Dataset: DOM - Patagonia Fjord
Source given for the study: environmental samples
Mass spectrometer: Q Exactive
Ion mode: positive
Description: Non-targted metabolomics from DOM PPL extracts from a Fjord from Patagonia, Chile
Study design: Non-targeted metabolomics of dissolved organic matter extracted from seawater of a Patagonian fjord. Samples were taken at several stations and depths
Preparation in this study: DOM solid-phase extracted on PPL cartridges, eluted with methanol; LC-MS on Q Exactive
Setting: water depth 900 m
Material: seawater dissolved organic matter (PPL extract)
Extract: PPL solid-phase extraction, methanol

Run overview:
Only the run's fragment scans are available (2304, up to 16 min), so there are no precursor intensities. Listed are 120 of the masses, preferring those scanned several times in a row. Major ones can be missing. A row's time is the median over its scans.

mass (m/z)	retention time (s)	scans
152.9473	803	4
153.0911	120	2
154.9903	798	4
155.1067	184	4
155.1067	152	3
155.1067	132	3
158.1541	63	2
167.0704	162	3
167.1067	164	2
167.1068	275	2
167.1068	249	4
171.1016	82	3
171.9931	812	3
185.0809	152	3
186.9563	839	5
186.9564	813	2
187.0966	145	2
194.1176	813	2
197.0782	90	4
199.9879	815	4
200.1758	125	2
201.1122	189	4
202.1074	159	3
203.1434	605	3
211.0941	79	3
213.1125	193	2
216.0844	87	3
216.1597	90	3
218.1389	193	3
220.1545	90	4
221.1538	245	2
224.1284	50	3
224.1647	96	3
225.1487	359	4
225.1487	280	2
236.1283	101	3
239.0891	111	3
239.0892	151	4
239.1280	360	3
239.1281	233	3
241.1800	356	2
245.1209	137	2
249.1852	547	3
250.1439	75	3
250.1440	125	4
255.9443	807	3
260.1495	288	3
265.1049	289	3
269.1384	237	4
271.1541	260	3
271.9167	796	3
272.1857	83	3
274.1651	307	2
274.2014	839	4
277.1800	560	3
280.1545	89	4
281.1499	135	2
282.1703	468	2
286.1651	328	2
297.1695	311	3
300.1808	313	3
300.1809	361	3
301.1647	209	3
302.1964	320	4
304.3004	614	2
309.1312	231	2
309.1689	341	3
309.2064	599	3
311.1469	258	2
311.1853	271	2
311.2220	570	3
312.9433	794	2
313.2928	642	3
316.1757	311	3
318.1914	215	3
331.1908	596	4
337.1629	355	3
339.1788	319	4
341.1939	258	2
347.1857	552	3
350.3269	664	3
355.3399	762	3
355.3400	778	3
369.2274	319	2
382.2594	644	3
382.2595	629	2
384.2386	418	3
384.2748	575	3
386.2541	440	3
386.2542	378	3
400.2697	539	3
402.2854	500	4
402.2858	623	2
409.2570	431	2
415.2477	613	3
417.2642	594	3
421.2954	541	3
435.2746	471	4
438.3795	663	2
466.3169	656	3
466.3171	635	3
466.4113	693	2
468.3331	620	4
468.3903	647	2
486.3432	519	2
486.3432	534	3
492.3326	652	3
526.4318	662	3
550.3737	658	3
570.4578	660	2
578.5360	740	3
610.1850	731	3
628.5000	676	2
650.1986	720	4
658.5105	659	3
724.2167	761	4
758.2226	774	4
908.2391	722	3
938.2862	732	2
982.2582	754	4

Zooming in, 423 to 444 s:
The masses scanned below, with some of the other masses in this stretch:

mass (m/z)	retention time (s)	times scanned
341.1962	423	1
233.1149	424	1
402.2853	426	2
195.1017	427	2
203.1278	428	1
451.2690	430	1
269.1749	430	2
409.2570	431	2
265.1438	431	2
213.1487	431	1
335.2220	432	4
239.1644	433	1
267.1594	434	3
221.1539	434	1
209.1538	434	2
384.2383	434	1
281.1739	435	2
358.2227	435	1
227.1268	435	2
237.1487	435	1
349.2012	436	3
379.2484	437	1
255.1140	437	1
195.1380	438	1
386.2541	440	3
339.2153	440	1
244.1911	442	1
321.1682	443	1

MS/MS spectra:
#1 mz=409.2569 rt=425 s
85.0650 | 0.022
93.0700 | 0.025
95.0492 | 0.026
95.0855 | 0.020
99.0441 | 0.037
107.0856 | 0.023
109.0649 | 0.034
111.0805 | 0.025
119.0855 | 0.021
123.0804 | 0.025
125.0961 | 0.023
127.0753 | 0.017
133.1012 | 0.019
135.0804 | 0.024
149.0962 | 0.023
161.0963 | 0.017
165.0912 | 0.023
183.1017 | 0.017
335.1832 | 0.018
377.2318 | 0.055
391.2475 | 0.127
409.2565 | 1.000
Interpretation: Ion formula probably C21H38NaO6+. Estimated probability 0.57.
Peaks:
409.2565 C21H38NaO6+ (precursor)
335.1832 C17H28NaO5+ loss of C4H10O
183.1017 C10H15O3+
165.0912 C10H13O2+
161.0963 C11H13O+
127.0753 C7H11O2+
119.0855 C9H11+
111.0805 C7H11O+
109.0649 C7H9O+
107.0856 C8H11+
99.0441 C5H7O2+
95.0855 C7H11+
95.0492 C6H7O+
93.0700 C7H9+
85.0650 C5H9O+

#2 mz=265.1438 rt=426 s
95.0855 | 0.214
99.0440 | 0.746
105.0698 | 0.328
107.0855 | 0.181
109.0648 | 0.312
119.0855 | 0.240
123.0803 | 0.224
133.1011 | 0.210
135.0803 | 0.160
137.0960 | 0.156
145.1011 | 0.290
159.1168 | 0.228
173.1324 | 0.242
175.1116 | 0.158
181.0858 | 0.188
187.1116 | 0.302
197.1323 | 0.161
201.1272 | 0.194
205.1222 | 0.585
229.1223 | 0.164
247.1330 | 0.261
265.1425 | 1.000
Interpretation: The ion is C15H21O4+. Estimated probability 1.00.
Possible structures (probability):
artemisinin, CC1CCC2C(C)C(=O)OC3OC4(C)CCC1C32OO4 as [M+H-H2O]+ (0.17)
3-Deoxy-11,13-dihydroisosecotanapartholide, CC(=O)CCC1C(C)C(=O)OC1C1=C(C)CCC1=O as [M+H]+ (0.03)
something else (0.80)
Peaks:
265.1425 C15H21O4+ (precursor)
247.1330 C15H19O3+ loss of H2O
229.1223 C15H17O2+ loss of 2 H2O
205.1222 C13H17O2+ loss of C2H4O2
201.1272 C14H17O+ loss of CH2O2 + H2O
187.1116 C13H15O+ loss of C2H6O3
181.0858 C10H13O3+ loss of C5H8O
175.1116 C12H15O+ loss of C3H6O3
173.1324 C13H17+ loss of C2H4O4
159.1168 C12H15+
137.0960 C9H13O+
119.0855 C9H11+
109.0648 C7H9O+
107.0855 C8H11+
105.0698 C8H9+
99.0440 C5H7O2+
95.0855 C7H11+

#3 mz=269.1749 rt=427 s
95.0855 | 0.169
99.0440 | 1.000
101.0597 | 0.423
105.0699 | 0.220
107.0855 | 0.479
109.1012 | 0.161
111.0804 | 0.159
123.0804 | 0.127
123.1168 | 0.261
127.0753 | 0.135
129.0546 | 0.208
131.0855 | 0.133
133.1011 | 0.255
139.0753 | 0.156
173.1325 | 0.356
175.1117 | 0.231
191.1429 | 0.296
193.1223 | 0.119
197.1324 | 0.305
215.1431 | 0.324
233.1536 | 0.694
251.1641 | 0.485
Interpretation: The ion is C15H25O4+. Estimated probability 1.00.
Peaks:
251.1641 C15H23O3+ loss of H2O
233.1536 C15H21O2+ loss of 2 H2O
215.1431 C15H19O+ loss of 3 H2O
197.1324 C15H17+
193.1223 C12H17O2+ loss of C3H8O2
191.1429 C13H19O+ loss of C2H6O3
175.1117 C12H15O+
173.1325 C13H17+
139.0753 C8H11O2+
131.0855 C10H11+
129.0546 C6H9O3+
127.0753 C7H11O2+
123.1168 C9H15+
111.0804 C7H11O+
109.1012 C8H13+
107.0855 C8H11+
105.0699 C8H9+
101.0597 C5H9O2+
99.0440 C5H7O2+
95.0855 C7H11+

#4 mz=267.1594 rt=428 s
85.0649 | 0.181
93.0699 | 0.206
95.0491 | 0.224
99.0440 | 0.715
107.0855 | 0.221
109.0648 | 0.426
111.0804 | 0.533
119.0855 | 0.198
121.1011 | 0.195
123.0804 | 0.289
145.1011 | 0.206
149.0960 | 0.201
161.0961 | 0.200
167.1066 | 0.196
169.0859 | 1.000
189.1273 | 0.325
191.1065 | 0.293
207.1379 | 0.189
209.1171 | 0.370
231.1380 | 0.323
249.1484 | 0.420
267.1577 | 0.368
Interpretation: The ion is C15H23O4+. Estimated probability 1.00.
Peaks:
267.1577 C15H23O4+ (precursor)
249.1484 C15H21O3+ loss of H2O
231.1380 C15H19O2+ loss of 2 H2O
209.1171 C12H17O3+ loss of C3H6O
207.1379 C13H19O2+ loss of C2H4O2
191.1065 C12H15O2+ loss of C3H8O2
189.1273 C13H17O+ loss of C2H6O3
169.0859 C9H13O3+ loss of C6H10O
167.1066 C10H15O2+
161.0961 C11H13O+
119.0855 C9H11+
111.0804 C7H11O+
109.0648 C7H9O+
107.0855 C8H11+
99.0440 C5H7O2+
95.0491 C6H7O+
93.0699 C7H9+
85.0649 C5H9O+

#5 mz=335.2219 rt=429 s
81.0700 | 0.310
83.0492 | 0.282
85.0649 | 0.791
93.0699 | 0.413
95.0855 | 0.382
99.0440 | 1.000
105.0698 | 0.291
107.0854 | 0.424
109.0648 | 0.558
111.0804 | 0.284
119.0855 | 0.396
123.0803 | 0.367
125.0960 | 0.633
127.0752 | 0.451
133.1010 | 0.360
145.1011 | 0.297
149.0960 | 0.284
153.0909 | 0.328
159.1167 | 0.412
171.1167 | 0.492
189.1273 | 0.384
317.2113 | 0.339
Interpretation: The ion is C20H31O4+. Estimated probability 1.00.
Peaks:
317.2113 C20H29O3+ loss of H2O
189.1273 C13H17O+
171.1167 C13H15+
159.1167 C12H15+
153.0909 C9H13O2+
127.0752 C7H11O2+
119.0855 C9H11+
111.0804 C7H11O+
109.0648 C7H9O+
107.0854 C8H11+
105.0698 C8H9+
99.0440 C5H7O2+
95.0855 C7H11+
93.0699 C7H9+
85.0649 C5H9O+
83.0492 C5H7O+
81.0700 C6H9+

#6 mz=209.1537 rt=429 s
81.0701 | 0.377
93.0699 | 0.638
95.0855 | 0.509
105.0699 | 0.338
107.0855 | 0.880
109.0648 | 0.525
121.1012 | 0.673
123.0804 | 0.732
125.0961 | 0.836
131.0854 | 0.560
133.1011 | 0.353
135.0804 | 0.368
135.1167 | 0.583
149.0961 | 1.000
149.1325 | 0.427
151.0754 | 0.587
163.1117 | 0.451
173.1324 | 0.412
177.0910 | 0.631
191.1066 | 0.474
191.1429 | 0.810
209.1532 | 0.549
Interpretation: The ion is C13H21O2+. Estimated probability 1.00.
Peaks:
209.1532 C13H21O2+ (precursor)
191.1429 C13H19O+ loss of H2O
173.1324 C13H17+ loss of 2 H2O
163.1117 C11H15O+ loss of C2H6O
151.0754 C9H11O2+ loss of C4H10
149.1325 C11H17+ loss of C2H4O2
135.1167 C10H15+ loss of C3H6O2
131.0854 C10H11+
109.0648 C7H9O+
107.0855 C8H11+
105.0699 C8H9+
95.0855 C7H11+
93.0699 C7H9+
81.0701 C6H9+

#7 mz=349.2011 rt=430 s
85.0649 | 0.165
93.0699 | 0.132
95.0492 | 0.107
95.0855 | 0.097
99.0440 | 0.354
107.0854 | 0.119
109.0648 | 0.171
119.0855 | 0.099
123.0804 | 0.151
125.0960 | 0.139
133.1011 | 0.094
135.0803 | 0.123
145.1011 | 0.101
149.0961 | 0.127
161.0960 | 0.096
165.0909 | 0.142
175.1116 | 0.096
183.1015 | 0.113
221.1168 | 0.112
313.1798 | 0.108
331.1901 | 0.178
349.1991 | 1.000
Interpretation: The ion is C20H29O5+. Estimated probability 0.99.
Peaks:
349.1991 C20H29O5+ (precursor)
331.1901 C20H27O4+ loss of H2O
313.1798 C20H25O3+ loss of 2 H2O
221.1168 C13H17O3+
183.1015 C10H15O3+
175.1116 C12H15O+
165.0909 C10H13O2+
161.0960 C11H13O+
119.0855 C9H11+
109.0648 C7H9O+
107.0854 C8H11+
99.0440 C5H7O2+
95.0855 C7H11+
95.0492 C6H7O+
93.0699 C7H9+
85.0649 C5H9O+

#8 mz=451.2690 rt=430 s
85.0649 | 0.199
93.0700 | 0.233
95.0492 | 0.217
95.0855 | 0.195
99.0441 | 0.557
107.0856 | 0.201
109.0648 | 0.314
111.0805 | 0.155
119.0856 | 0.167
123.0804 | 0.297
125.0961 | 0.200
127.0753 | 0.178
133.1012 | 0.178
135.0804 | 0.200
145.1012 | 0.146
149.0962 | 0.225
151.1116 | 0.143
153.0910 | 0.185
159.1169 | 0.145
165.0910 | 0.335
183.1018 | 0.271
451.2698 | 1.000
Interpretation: Formula only (level 4): C25H38O7, [M+H]+.
Peaks:
451.2698 C25H39O7+ (precursor)
183.1018 C10H15O3+
165.0910 C10H13O2+
159.1169 C12H15+
153.0910 C9H13O2+
151.1116 C10H15O+
127.0753 C7H11O2+
119.0856 C9H11+
111.0805 C7H11O+
109.0648 C7H9O+
107.0856 C8H11+
99.0441 C5H7O2+
95.0855 C7H11+
95.0492 C6H7O+
93.0700 C7H9+
85.0649 C5H9O+

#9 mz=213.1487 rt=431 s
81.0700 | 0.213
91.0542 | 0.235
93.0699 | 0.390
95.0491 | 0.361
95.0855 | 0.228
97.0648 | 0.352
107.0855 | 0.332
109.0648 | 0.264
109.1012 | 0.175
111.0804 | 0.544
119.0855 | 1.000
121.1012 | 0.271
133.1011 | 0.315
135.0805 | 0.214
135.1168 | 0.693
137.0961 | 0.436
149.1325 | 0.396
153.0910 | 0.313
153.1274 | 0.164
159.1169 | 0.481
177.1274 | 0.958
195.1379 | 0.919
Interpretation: Likely formula C12H20O3 ([M+H]+, ion C12H21O3+). Estimated probability 0.88.
Peaks:
195.1379 C12H19O2+ loss of H2O
177.1274 C12H17O+ loss of 2 H2O
159.1169 C12H15+ loss of 3 H2O
153.1274 C10H17O+ loss of C2H4O2
153.0910 C9H13O2+ loss of C3H8O
149.1325 C11H17+ loss of CH2O2 + H2O
137.0961 C9H13O+ loss of C3H8O2
135.1168 C10H15+ loss of C2H6O3
119.0855 C9H11+
111.0804 C7H11O+
109.1012 C8H13+
109.0648 C7H9O+
107.0855 C8H11+
97.0648 C6H9O+
95.0855 C7H11+
95.0491 C6H7O+
93.0699 C7H9+
91.0542 C7H7+
81.0700 C6H9+

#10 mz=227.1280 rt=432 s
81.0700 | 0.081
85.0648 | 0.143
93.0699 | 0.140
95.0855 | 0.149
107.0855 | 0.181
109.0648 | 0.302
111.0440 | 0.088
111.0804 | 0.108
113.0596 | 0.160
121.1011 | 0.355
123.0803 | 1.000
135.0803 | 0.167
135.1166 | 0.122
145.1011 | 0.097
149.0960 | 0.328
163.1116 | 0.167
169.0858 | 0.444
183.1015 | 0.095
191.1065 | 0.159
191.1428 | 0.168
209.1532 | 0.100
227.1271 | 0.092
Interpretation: The ion is C12H19O4+. Estimated probability 1.00.
Peaks:
227.1271 C12H19O4+ (precursor)
191.1065 C12H15O2+ loss of 2 H2O
183.1015 C10H15O3+ loss of C2H4O
169.0858 C9H13O3+ loss of C3H6O
163.1116 C11H15O+ loss of CH2O2 + H2O
135.1166 C10H15+ loss of C2H4O4
113.0596 C6H9O2+
111.0804 C7H11O+
111.0440 C6H7O2+
109.0648 C7H9O+
107.0855 C8H11+
95.0855 C7H11+
93.0699 C7H9+
85.0648 C5H9O+
81.0700 C6H9+

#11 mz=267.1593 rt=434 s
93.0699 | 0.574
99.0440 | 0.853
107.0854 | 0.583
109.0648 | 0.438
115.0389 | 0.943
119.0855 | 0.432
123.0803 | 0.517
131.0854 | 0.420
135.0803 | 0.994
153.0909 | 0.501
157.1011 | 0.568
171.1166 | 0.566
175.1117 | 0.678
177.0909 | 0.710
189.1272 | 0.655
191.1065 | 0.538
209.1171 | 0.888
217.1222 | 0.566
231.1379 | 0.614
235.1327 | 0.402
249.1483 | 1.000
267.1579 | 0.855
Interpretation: The ion is C15H23O4+. Estimated probability 1.00.
Peaks:
267.1579 C15H23O4+ (precursor)
249.1483 C15H21O3+ loss of H2O
235.1327 C14H19O3+ loss of CH4O
231.1379 C15H19O2+ loss of 2 H2O
217.1222 C14H17O2+
209.1171 C12H17O3+ loss of C3H6O
191.1065 C12H15O2+ loss of C3H8O2
189.1272 C13H17O+ loss of C2H6O3
177.0909 C11H13O2+ loss of C4H10O2
175.1117 C12H15O+ loss of C3H8O3
171.1166 C13H15+
157.1011 C12H13+
153.0909 C9H13O2+
131.0854 C10H11+
119.0855 C9H11+
115.0389 C5H7O3+
109.0648 C7H9O+
107.0854 C8H11+
99.0440 C5H7O2+
93.0699 C7H9+

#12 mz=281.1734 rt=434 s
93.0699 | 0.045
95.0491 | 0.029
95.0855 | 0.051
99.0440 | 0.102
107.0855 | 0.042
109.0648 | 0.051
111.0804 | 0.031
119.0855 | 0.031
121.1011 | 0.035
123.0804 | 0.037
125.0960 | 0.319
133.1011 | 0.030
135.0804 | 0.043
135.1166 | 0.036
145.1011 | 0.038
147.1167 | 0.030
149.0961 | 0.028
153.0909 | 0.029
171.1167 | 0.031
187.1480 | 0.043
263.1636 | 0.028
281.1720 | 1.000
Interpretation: Fragments with one fitting formula: 147.1167 C11H15+, 135.1166 C10H15+, 119.0855 C9H11+, 111.0804 C7H11O+, 109.0648 C7H9O+, 107.0855 C8H11+, 99.0440 C5H7O2+, 95.0855 C7H11+, 95.0491 C6H7O+, 93.0699 C7H9+. Formula candidates: C14H26NaO4+, score 0.14. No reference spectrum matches.

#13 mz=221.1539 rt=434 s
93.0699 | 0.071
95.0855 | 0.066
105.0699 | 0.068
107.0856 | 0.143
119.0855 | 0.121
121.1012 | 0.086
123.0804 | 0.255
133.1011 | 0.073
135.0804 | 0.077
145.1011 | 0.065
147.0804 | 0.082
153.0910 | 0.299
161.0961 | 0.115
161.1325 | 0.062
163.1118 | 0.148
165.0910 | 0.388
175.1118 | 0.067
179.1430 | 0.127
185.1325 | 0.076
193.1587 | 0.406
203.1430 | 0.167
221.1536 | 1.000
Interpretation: Likely formula C14H20O2 ([M+H]+, ion C14H21O2+). Estimated probability 0.93.
Peaks:
221.1536 C14H21O2+ (precursor)
203.1430 C14H19O+ loss of H2O
193.1587 C13H21O+ loss of CO
185.1325 C14H17+ loss of 2 H2O
179.1430 C12H19O+ loss of C2H2O
175.1118 C12H15O+ loss of C2H6O
165.0910 C10H13O2+ loss of C4H8
163.1118 C11H15O+ loss of C3H6O
161.1325 C12H17+ loss of C2H4O2
161.0961 C11H13O+ loss of C3H8O
153.0910 C9H13O2+ loss of C5H8
147.0804 C10H11O+ loss of C4H10O
119.0855 C9H11+
107.0856 C8H11+
105.0699 C8H9+
95.0855 C7H11+
93.0699 C7H9+

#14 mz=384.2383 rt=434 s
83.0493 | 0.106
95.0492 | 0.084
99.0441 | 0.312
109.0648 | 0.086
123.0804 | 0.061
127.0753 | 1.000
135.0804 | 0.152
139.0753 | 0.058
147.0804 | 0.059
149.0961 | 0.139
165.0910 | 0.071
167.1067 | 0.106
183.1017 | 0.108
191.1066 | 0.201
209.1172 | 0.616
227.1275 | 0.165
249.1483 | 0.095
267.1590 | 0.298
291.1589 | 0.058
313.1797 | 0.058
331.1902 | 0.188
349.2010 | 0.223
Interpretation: Likely formula C20H30O6 ([M+NH4]+, ion C20H34NO6+). Estimated probability 0.91.
Peaks:
349.2010 C20H29O5+ loss of H2O + NH3
331.1902 C20H27O4+ loss of 2 H2O + NH3
313.1797 C20H25O3+
291.1589 C17H23O4+
267.1590 C15H23O4+
249.1483 C15H21O3+
227.1275 C12H19O4+
209.1172 C12H17O3+
191.1066 C12H15O2+
183.1017 C10H15O3+
167.1067 C10H15O2+
165.0910 C10H13O2+
147.0804 C10H11O+
139.0753 C8H11O2+
127.0753 C7H11O2+
109.0648 C7H9O+
99.0441 C5H7O2+
95.0492 C6H7O+
83.0493 C5H7O+

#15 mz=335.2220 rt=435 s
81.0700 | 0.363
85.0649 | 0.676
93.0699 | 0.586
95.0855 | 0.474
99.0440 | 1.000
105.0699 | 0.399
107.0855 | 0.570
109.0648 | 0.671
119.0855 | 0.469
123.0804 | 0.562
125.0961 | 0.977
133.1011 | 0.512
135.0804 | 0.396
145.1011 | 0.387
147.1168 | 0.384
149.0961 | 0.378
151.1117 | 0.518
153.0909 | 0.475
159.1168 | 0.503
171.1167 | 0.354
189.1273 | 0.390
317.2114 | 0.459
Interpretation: The ion is C20H31O4+. Estimated probability 1.00.
Peaks:
317.2114 C20H29O3+ loss of H2O
189.1273 C13H17O+
171.1167 C13H15+
159.1168 C12H15+
153.0909 C9H13O2+
151.1117 C10H15O+
147.1168 C11H15+
119.0855 C9H11+
109.0648 C7H9O+
107.0855 C8H11+
105.0699 C8H9+
99.0440 C5H7O2+
95.0855 C7H11+
93.0699 C7H9+
85.0649 C5H9O+
81.0700 C6H9+

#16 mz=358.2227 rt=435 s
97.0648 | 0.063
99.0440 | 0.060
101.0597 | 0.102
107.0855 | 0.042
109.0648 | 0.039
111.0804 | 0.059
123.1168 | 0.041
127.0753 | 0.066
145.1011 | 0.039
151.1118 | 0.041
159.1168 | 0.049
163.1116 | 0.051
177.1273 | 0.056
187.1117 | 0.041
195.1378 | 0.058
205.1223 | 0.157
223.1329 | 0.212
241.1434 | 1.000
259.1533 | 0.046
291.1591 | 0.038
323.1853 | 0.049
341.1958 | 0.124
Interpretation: Likely formula C18H28O6 ([M+NH4]+, ion C18H32NO6+). Estimated probability 0.99.
Peaks:
341.1958 C18H29O6+ loss of NH3
323.1853 C18H27O5+ loss of H2O + NH3
259.1533 C13H23O5+ loss of C5H9NO
241.1434 C13H21O4+
223.1329 C13H19O3+
195.1378 C12H19O2+
187.1117 C13H15O+
177.1273 C12H17O+
163.1116 C11H15O+
159.1168 C12H15+
151.1118 C10H15O+
127.0753 C7H11O2+
123.1168 C9H15+
111.0804 C7H11O+
107.0855 C8H11+
101.0597 C5H9O2+
99.0440 C5H7O2+
97.0648 C6H9O+

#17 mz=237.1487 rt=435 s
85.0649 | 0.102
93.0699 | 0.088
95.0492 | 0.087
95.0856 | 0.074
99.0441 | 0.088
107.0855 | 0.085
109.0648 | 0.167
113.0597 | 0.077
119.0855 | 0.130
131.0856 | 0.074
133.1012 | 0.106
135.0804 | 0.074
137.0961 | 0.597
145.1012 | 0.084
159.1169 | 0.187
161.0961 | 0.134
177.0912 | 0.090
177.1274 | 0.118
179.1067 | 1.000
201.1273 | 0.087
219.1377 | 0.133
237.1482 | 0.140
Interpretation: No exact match. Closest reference: Dihydroartemisinin, CC1CCC2C(C)C(O)OC3OC4(C)CCC1C32OO4 ([M+H-2H2O]+ 249.1485), shifted by -12.0000 (-C). Ion formula C14H21O3+. The formula is firmer than the structure.
Peaks:
237.1482 C14H21O3+ (precursor)
219.1377 C14H19O2+ loss of H2O
201.1273 C14H17O+ loss of 2 H2O
179.1067 C11H15O2+ loss of C3H6O
177.1274 C12H17O+ loss of C2H4O2
161.0961 C11H13O+ loss of C3H8O2
159.1169 C12H15+ loss of C2H6O3
137.0961 C9H13O+
131.0856 C10H11+
119.0855 C9H11+
113.0597 C6H9O2+
109.0648 C7H9O+
107.0855 C8H11+
95.0856 C7H11+
95.0492 C6H7O+
93.0699 C7H9+
85.0649 C5H9O+

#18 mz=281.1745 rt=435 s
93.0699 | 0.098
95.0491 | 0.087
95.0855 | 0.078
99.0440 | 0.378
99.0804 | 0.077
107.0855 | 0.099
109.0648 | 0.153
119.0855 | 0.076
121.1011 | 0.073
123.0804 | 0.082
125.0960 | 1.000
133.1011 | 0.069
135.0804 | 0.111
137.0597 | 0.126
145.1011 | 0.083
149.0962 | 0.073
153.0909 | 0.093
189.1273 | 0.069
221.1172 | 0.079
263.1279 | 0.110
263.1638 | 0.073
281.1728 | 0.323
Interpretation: The ion is C16H25O4+. Estimated probability 0.99.
Peaks:
281.1728 C16H25O4+ (precursor)
263.1638 C16H23O3+ loss of H2O
221.1172 C13H17O3+ loss of C3H8O
189.1273 C13H17O+ loss of C3H8O3
153.0909 C9H13O2+
137.0597 C8H9O2+
119.0855 C9H11+
109.0648 C7H9O+
107.0855 C8H11+
99.0804 C6H11O+
99.0440 C5H7O2+
95.0855 C7H11+
95.0491 C6H7O+
93.0699 C7H9+

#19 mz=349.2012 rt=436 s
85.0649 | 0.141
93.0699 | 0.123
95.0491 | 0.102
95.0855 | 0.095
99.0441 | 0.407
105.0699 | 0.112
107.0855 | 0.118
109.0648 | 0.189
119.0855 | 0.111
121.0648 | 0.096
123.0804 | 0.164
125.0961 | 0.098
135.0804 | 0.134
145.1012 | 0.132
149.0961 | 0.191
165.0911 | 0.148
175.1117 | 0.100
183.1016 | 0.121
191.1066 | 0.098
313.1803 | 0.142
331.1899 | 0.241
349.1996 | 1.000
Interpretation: The ion is C20H29O5+. Estimated probability 0.99.
Peaks:
349.1996 C20H29O5+ (precursor)
331.1899 C20H27O4+ loss of H2O
313.1803 C20H25O3+ loss of 2 H2O
191.1066 C12H15O2+
183.1016 C10H15O3+
175.1117 C12H15O+
165.0911 C10H13O2+
119.0855 C9H11+
109.0648 C7H9O+
107.0855 C8H11+
105.0699 C8H9+
99.0441 C5H7O2+
95.0855 C7H11+
95.0491 C6H7O+
93.0699 C7H9+
85.0649 C5H9O+

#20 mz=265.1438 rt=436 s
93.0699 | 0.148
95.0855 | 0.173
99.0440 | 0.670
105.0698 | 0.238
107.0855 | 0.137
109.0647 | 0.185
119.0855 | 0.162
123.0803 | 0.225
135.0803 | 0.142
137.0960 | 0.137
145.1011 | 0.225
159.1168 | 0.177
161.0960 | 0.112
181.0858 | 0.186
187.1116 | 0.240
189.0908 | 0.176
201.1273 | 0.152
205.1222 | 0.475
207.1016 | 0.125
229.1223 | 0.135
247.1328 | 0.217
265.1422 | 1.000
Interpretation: The ion is C15H21O4+. Estimated probability 1.00.
Peaks:
265.1422 C15H21O4+ (precursor)
247.1328 C15H19O3+ loss of H2O
229.1223 C15H17O2+ loss of 2 H2O
207.1016 C12H15O3+ loss of C3H6O
205.1222 C13H17O2+ loss of C2H4O2
201.1273 C14H17O+ loss of CH2O2 + H2O
189.0908 C12H13O2+ loss of C3H8O2
187.1116 C13H15O+ loss of C2H6O3
181.0858 C10H13O3+ loss of C5H8O
161.0960 C11H13O+
159.1168 C12H15+
137.0960 C9H13O+
119.0855 C9H11+
109.0647 C7H9O+
107.0855 C8H11+
105.0698 C8H9+
99.0440 C5H7O2+
95.0855 C7H11+
93.0699 C7H9+

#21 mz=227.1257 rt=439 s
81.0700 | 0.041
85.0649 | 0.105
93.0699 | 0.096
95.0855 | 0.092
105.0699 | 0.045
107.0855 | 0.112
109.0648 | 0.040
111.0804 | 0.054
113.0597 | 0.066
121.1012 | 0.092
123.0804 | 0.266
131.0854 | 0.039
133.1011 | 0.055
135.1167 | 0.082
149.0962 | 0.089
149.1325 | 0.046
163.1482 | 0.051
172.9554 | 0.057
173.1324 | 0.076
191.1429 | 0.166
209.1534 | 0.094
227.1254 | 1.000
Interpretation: Ion formula probably C10H20NaO4+. Another ion of the same compound would help confirm this. Estimated probability 0.87.
Peaks:
227.1254 C10H20NaO4+ (precursor)
135.1167 C10H15+
131.0854 C10H11+
113.0597 C6H9O2+
111.0804 C7H11O+
109.0648 C7H9O+
107.0855 C8H11+
105.0699 C8H9+
95.0855 C7H11+
93.0699 C7H9+
85.0649 C5H9O+
81.0700 C6H9+

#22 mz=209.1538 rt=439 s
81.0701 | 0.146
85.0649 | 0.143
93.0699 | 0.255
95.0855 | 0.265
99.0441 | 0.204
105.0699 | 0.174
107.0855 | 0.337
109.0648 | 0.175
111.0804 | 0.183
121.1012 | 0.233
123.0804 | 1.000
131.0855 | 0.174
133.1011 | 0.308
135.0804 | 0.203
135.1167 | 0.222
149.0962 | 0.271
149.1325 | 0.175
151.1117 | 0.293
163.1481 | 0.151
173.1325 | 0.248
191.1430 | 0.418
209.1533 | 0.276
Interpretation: The ion is C13H21O2+. Estimated probability 1.00.
Peaks:
209.1533 C13H21O2+ (precursor)
191.1430 C13H19O+ loss of H2O
173.1325 C13H17+ loss of 2 H2O
163.1481 C12H19+ loss of CH2O2
151.1117 C10H15O+ loss of C3H6O
149.1325 C11H17+ loss of C2H4O2
135.1167 C10H15+ loss of C3H6O2
131.0855 C10H11+
111.0804 C7H11O+ loss of C6H10O
109.0648 C7H9O+
107.0855 C8H11+
105.0699 C8H9+
99.0441 C5H7O2+
95.0855 C7H11+
93.0699 C7H9+
85.0649 C5H9O+
81.0701 C6H9+

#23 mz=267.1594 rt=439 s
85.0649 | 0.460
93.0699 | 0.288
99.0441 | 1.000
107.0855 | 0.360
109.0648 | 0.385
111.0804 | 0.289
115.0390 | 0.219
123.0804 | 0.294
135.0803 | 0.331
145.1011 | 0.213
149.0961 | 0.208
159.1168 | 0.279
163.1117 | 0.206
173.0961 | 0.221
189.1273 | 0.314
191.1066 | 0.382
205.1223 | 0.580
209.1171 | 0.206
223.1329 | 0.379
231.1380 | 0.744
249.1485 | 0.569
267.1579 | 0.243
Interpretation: The ion is C15H23O4+. Estimated probability 1.00.
Peaks:
267.1579 C15H23O4+ (precursor)
249.1485 C15H21O3+ loss of H2O
231.1380 C15H19O2+ loss of 2 H2O
223.1329 C13H19O3+ loss of C2H4O
209.1171 C12H17O3+ loss of C3H6O
205.1223 C13H17O2+ loss of C2H6O2
191.1066 C12H15O2+ loss of C3H8O2
189.1273 C13H17O+ loss of C2H6O3
173.0961 C12H13O+
163.1117 C11H15O+
159.1168 C12H15+
115.0390 C5H7O3+
111.0804 C7H11O+
109.0648 C7H9O+
107.0855 C8H11+
99.0441 C5H7O2+
93.0699 C7H9+
85.0649 C5H9O+

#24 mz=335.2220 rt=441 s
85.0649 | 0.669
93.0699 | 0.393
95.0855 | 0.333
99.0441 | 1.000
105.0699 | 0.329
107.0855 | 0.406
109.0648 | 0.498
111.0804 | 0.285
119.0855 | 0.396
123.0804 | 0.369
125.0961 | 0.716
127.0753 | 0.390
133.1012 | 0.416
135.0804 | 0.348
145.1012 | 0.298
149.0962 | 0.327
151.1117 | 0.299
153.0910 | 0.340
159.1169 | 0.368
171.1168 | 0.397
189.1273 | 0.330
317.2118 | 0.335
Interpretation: The ion is C20H31O4+. Estimated probability 1.00.
Peaks:
317.2118 C20H29O3+ loss of H2O
189.1273 C13H17O+
171.1168 C13H15+
159.1169 C12H15+
153.0910 C9H13O2+
151.1117 C10H15O+
127.0753 C7H11O2+
119.0855 C9H11+
111.0804 C7H11O+
109.0648 C7H9O+
107.0855 C8H11+
105.0699 C8H9+
99.0441 C5H7O2+
95.0855 C7H11+
93.0699 C7H9+
85.0649 C5H9O+

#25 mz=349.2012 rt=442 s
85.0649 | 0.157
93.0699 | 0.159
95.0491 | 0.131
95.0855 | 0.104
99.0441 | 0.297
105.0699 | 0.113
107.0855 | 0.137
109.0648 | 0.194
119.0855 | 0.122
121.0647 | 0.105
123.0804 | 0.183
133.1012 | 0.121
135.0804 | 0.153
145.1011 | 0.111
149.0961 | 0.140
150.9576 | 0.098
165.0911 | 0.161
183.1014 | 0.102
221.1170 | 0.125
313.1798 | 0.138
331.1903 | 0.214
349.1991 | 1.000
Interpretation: The ion is C20H29O5+. Estimated probability 0.99.
Peaks:
349.1991 C20H29O5+ (precursor)
331.1903 C20H27O4+ loss of H2O
313.1798 C20H25O3+ loss of 2 H2O
221.1170 C13H17O3+
183.1014 C10H15O3+
165.0911 C10H13O2+
119.0855 C9H11+
109.0648 C7H9O+
107.0855 C8H11+
105.0699 C8H9+
99.0441 C5H7O2+
95.0855 C7H11+
95.0491 C6H7O+
93.0699 C7H9+
85.0649 C5H9O+

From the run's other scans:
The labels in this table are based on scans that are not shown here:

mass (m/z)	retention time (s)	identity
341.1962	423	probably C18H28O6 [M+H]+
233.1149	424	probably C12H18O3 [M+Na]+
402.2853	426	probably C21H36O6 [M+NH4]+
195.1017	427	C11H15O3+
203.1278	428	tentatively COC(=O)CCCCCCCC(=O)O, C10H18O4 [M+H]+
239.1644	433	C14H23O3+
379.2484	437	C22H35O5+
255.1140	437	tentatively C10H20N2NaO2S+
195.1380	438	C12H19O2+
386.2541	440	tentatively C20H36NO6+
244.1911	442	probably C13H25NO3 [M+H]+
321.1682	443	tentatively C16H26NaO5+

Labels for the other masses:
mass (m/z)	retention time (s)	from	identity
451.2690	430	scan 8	probably C25H38O7 [M+H]+
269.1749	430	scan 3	C15H25O4+
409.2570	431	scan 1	tentatively C21H38NaO6+
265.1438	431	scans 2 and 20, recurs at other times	C15H21O4+ (perhaps background, or a peak's tail)
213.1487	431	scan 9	probably C12H20O3 [M+H]+
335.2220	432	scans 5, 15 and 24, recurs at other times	C20H31O4+ (perhaps background, or a peak's tail)
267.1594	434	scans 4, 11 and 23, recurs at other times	C15H23O4+ (perhaps background, or a peak's tail)
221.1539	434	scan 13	probably C14H20O2 [M+H]+
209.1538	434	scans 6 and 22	C13H21O2+
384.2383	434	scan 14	probably C20H30O6 [M+NH4]+
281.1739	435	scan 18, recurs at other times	C16H25O4+ (perhaps background, or a peak's tail)
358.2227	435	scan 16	probably C18H28O6 [M+NH4]+
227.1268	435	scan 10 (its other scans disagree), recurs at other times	C12H19O4+ (perhaps background, or a peak's tail)
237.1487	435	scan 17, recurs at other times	C14H21O3+ (perhaps background, or a peak's tail)
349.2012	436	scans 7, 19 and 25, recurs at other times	C20H29O5+ (perhaps background, or a peak's tail)
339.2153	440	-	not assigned